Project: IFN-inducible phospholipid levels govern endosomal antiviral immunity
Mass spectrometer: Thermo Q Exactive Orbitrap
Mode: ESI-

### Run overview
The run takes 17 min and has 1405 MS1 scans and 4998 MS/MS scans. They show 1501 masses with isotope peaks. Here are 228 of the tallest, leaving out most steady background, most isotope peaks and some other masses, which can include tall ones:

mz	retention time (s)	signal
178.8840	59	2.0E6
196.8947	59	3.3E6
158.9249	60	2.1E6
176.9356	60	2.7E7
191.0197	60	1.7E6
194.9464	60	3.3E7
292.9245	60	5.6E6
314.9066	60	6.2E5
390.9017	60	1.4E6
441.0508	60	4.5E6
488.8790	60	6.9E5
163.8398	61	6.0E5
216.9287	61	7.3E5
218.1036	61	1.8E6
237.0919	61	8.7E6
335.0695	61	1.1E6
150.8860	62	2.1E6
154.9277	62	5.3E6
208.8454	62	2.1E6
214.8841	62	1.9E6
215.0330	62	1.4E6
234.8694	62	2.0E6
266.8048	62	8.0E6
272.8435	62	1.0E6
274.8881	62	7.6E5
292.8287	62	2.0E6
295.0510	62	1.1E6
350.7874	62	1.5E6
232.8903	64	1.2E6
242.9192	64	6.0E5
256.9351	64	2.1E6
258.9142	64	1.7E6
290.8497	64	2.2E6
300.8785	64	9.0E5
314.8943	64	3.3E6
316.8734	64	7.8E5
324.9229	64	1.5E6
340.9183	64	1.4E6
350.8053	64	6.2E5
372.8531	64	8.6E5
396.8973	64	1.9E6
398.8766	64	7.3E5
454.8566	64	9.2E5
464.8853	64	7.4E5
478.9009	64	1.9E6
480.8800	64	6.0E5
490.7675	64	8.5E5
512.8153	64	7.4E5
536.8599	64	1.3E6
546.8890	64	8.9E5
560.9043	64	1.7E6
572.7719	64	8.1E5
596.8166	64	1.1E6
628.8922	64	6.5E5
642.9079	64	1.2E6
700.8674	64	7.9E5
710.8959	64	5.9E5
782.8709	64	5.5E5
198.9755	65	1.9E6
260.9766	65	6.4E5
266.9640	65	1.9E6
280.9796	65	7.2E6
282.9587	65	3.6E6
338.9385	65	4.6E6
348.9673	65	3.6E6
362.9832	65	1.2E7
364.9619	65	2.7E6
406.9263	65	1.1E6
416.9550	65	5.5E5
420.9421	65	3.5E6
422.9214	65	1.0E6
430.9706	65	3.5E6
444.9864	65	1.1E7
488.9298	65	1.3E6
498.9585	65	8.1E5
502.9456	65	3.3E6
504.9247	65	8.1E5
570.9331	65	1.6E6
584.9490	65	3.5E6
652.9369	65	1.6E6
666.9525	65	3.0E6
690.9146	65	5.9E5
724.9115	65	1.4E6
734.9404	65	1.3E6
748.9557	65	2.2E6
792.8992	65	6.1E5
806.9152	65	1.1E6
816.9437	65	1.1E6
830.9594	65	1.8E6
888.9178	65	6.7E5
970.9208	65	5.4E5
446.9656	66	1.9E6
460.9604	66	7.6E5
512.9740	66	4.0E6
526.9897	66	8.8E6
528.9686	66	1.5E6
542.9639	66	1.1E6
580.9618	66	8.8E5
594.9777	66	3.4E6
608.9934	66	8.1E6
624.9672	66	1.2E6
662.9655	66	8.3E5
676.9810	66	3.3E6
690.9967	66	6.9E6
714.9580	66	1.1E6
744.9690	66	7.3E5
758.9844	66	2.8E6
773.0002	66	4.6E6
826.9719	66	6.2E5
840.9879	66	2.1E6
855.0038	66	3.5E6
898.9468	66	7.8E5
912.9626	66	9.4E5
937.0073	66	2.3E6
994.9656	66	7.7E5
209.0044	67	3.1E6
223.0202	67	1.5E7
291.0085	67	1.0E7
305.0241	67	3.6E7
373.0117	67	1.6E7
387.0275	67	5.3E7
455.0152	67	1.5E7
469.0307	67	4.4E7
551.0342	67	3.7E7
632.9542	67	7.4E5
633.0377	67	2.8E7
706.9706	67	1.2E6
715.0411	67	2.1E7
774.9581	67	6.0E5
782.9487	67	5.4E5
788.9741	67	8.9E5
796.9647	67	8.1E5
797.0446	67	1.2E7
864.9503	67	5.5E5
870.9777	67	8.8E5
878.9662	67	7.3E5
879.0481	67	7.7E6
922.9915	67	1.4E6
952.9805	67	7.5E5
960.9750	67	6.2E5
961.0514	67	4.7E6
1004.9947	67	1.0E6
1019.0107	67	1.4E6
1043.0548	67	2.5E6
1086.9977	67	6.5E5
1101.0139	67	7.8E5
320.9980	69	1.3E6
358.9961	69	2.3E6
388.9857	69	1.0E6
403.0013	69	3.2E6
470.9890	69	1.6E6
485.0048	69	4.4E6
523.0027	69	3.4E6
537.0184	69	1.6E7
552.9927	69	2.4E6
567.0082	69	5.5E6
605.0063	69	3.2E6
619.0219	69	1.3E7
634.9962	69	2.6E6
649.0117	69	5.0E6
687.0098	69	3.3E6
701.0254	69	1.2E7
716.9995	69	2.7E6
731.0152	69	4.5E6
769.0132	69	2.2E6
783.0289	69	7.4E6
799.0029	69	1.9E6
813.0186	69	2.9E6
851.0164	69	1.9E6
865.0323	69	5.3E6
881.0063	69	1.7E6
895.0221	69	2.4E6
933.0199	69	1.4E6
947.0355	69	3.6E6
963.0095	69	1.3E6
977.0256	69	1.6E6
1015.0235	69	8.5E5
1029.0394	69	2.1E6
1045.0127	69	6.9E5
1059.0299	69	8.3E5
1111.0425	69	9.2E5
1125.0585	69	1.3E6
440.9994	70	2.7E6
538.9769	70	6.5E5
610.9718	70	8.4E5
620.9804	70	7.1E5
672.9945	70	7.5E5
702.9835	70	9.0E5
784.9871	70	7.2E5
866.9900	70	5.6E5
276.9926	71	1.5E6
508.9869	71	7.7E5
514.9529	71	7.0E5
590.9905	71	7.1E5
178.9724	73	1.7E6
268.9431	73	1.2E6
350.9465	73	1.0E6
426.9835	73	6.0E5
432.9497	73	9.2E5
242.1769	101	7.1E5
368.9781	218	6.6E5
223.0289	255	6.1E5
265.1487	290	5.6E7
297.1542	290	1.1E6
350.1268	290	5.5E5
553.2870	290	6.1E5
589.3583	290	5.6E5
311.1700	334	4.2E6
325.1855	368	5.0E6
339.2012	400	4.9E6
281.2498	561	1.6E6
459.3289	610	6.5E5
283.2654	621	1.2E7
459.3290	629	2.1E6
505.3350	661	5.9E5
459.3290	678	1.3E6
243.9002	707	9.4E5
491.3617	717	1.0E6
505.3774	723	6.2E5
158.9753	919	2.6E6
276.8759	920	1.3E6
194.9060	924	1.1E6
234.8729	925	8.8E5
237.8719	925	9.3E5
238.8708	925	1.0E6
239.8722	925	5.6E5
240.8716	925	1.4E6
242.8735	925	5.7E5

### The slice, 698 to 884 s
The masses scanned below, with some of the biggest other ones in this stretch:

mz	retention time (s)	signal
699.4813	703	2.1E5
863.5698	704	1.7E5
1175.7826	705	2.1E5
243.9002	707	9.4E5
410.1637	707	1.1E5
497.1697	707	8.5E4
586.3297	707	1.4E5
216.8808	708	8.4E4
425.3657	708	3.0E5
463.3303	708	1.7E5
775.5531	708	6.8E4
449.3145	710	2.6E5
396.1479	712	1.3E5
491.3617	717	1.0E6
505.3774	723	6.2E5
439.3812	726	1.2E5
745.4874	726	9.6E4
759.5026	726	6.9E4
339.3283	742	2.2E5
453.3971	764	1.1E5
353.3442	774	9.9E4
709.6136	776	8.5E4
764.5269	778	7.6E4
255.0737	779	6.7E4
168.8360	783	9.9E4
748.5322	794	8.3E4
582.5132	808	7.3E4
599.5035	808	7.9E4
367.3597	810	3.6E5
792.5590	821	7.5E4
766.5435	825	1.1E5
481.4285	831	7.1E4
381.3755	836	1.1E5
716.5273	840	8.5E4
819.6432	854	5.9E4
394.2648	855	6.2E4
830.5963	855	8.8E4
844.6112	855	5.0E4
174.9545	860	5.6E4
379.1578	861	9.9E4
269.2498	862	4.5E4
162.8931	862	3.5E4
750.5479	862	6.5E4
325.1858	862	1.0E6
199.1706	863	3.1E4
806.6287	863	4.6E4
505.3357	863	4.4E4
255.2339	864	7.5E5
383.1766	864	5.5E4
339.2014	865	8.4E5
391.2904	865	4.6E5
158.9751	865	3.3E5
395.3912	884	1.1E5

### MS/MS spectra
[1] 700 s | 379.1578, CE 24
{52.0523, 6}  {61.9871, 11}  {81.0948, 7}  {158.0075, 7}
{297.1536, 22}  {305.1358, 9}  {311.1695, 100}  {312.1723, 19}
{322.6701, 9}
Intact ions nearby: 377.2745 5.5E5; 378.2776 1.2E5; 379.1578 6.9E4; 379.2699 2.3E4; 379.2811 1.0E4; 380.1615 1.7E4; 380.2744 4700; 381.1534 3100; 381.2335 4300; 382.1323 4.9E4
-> Best ion formula, uncertain: C18H28NaO5S-. This ion alone may not settle the call. Estimated probability 0.52.
Peak assignments:
305.1358: C15H22NaO5- loss of C3H6S

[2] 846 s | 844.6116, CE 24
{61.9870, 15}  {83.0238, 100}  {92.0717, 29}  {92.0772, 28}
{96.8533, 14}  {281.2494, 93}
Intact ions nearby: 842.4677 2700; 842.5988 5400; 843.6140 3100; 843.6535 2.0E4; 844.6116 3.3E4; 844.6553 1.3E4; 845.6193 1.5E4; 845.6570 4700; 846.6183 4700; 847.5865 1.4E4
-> The ion is C46H87NO10P-. Estimated probability 0.98. Likely class: Glycerophospholipids.
Peak assignments:
92.0717: C3H10NO2-
281.2494: C18H33O2-

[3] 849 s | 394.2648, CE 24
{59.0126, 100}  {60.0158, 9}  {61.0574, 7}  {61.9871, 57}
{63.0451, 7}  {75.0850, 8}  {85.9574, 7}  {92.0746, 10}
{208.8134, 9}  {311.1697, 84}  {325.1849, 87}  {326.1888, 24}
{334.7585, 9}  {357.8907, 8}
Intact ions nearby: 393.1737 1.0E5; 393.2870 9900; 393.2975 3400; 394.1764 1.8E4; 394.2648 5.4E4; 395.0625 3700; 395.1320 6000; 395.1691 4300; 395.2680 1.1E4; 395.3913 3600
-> Candidate ion formulas, none certain: C19H38ClFN3O2-, score 0.17.

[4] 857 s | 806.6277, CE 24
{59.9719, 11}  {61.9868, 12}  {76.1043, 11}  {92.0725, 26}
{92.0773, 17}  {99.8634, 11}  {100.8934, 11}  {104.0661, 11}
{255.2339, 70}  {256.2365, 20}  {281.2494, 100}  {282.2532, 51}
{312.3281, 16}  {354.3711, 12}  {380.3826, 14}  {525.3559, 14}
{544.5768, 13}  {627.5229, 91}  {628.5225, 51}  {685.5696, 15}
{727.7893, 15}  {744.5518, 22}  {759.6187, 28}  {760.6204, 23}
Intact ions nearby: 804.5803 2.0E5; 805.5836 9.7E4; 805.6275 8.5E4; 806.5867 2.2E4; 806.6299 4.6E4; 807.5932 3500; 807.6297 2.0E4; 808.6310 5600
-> Neutral losses: CH2O2 to 760.6204.

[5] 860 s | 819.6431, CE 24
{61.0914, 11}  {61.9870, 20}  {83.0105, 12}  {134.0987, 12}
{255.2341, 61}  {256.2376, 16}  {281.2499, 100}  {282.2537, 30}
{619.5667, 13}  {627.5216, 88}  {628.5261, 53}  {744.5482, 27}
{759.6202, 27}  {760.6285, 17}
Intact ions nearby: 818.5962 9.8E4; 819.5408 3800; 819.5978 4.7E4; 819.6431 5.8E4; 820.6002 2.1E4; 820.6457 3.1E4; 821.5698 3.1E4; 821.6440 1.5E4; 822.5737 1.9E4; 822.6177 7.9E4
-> Neutral losses: C2H4O2 to 759.6202.

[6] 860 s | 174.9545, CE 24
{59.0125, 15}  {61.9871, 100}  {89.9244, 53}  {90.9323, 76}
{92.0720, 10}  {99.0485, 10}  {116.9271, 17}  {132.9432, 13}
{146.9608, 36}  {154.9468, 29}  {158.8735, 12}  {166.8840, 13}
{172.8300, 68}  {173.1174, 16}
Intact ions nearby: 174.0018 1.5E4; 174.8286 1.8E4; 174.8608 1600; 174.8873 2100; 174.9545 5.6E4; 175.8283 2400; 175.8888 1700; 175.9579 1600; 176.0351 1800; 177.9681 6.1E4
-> Likely inorganic or metal-containing ion. Estimated probability 0.80.

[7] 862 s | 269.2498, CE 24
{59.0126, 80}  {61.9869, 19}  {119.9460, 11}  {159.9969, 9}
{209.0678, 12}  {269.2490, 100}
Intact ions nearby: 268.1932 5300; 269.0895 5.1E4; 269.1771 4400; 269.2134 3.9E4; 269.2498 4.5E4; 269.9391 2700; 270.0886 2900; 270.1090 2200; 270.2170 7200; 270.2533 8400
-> The ion is C17H33O2-. A better scan would help confirm this. Estimated probability 0.97. The spectrum may be mixed.
Peak assignments:
59.0126: C2H3O2-
269.2490: C17H33O2- precursor

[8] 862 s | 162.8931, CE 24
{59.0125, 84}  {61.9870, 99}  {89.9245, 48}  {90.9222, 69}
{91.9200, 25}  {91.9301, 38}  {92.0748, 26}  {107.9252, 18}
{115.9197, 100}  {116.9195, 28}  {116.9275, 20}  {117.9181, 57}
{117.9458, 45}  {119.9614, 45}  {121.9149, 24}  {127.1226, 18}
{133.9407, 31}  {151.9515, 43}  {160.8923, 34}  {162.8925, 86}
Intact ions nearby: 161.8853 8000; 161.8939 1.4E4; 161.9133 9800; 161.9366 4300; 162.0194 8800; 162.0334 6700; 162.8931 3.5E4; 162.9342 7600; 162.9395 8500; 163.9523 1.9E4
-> Likely inorganic or metal-containing ion. Estimated probability 0.80.

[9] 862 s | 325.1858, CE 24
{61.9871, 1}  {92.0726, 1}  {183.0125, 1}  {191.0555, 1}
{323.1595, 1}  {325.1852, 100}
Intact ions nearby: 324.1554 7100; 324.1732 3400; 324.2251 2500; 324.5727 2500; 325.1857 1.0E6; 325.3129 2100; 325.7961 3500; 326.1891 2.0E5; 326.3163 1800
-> Best ion formula, uncertain: C18H29O3S-.

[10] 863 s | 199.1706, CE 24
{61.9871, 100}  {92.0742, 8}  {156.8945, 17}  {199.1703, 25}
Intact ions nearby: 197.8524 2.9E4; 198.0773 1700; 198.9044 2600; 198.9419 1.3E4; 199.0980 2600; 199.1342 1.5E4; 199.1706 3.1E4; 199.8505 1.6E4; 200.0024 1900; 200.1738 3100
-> Likely inorganic or metal-containing ion. Estimated probability 0.80. The spectrum may be mixed.

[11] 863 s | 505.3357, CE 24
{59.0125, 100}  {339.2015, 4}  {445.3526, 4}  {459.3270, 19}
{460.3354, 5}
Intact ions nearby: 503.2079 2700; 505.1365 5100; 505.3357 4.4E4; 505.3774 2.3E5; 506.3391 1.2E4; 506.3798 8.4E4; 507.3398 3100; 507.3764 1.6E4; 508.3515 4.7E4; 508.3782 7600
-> Candidate ion formulas, none certain: C27H45N4O5-, score 0.11. The spectrum may be mixed.

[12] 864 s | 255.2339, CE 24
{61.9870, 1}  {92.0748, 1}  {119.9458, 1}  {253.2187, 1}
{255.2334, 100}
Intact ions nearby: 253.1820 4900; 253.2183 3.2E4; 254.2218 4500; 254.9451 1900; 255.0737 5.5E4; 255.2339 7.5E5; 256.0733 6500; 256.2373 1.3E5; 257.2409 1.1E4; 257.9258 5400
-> Best ion formula, uncertain: C16H31O2-. May be an in-source fragment.

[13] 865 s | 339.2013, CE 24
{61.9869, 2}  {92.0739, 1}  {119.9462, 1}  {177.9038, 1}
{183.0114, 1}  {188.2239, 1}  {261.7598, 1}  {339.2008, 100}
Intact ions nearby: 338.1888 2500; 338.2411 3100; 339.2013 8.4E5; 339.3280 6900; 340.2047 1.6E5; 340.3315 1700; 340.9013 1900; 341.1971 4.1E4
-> Best ion formula, uncertain: C19H31O3S-. A better scan would help confirm this.

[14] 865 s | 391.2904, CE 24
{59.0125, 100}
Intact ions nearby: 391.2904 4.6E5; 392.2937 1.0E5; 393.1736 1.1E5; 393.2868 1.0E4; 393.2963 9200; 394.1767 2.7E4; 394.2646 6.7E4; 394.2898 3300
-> Candidate ion formulas, none certain: C21H43O4S-, score 0.22.

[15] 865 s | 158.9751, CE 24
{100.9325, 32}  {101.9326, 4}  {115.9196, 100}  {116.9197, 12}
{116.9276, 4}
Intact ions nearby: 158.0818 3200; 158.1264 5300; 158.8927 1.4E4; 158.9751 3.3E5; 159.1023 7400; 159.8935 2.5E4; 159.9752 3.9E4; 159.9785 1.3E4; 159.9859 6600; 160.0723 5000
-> Likely inorganic or metal-containing ion. Estimated probability 0.80.

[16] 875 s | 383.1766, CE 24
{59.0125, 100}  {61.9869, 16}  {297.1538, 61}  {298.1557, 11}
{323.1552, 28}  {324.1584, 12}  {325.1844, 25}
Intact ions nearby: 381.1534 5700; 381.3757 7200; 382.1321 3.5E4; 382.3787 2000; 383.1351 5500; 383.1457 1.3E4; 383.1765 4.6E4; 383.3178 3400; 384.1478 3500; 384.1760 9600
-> Candidate ion formulas, none certain: C22H24FN2O3-, score 0.20. Neutral losses: C2H4O2 to 323.1552.

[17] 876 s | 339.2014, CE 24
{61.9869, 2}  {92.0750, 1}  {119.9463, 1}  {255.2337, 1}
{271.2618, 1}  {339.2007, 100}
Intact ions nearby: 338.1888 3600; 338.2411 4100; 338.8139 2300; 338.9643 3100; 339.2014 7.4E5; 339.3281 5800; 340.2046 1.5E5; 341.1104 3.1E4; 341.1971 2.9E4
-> Best ion formula, uncertain: C19H31O3S-. A better scan would help confirm this.

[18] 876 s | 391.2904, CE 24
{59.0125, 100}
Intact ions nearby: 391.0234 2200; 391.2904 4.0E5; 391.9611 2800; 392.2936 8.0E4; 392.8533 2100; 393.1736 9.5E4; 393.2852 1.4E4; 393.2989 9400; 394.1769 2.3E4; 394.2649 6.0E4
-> Candidate ion formulas, none certain: C21H43O4S-, score 0.14.

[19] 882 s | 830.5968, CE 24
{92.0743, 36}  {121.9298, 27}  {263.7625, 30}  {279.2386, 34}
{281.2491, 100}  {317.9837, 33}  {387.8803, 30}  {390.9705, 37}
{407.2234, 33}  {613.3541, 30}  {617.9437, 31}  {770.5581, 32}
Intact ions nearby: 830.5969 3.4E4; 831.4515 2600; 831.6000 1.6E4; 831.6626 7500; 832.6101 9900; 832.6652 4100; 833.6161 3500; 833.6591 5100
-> Best ion formula, uncertain: C45H85NO10P-. A better scan would help confirm this. Much of the strong signal is not assigned to this ion.

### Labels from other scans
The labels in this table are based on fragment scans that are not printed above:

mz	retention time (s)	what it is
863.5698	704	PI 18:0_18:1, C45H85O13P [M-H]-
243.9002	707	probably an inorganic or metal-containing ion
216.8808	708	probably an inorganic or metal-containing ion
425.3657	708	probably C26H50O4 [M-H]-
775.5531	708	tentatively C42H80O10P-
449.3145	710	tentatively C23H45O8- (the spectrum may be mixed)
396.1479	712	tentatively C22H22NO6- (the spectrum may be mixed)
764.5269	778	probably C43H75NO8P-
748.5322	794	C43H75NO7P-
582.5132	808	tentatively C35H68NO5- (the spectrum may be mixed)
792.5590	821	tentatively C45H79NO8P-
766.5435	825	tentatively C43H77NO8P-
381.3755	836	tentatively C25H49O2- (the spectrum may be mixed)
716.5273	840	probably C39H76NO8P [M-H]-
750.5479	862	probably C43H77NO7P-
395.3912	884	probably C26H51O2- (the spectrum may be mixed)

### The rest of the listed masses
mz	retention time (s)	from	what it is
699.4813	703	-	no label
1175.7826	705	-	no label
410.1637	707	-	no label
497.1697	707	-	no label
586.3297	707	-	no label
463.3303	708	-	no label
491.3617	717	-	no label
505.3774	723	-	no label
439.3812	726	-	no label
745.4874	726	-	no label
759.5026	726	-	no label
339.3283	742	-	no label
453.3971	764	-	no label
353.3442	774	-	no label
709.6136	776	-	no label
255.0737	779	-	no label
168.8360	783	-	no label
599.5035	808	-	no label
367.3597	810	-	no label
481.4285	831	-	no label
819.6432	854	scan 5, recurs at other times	no label (perhaps background, or a peak's tail)
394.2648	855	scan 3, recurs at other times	no label (perhaps background, or a peak's tail)
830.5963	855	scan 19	tentatively C45H85NO10P- (the spectrum may be mixed)
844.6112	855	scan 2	C46H87NO10P-
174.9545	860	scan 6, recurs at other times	probably an inorganic or metal-containing ion (perhaps background, or a peak's tail)
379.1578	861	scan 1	tentatively C18H28NaO5S-
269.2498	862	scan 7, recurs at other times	probably C17H33O2- (the spectrum may be mixed) (perhaps background, or a peak's tail)
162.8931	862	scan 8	probably an inorganic or metal-containing ion
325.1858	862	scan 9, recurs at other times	tentatively C18H29O3S- (perhaps background, or a peak's tail)
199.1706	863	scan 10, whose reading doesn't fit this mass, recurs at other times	no label (perhaps background, or a peak's tail)
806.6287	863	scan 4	no label
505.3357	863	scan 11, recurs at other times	no label (perhaps background, or a peak's tail)
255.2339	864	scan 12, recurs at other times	tentatively C16H31O2- (perhaps background, or a peak's tail)
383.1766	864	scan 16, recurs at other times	no label (perhaps background, or a peak's tail)
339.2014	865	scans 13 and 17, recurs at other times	tentatively C19H31O3S- (perhaps background, or a peak's tail)
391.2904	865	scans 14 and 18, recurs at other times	no label (perhaps background, or a peak's tail)
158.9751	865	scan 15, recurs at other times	probably an inorganic or metal-containing ion (perhaps background, or a peak's tail)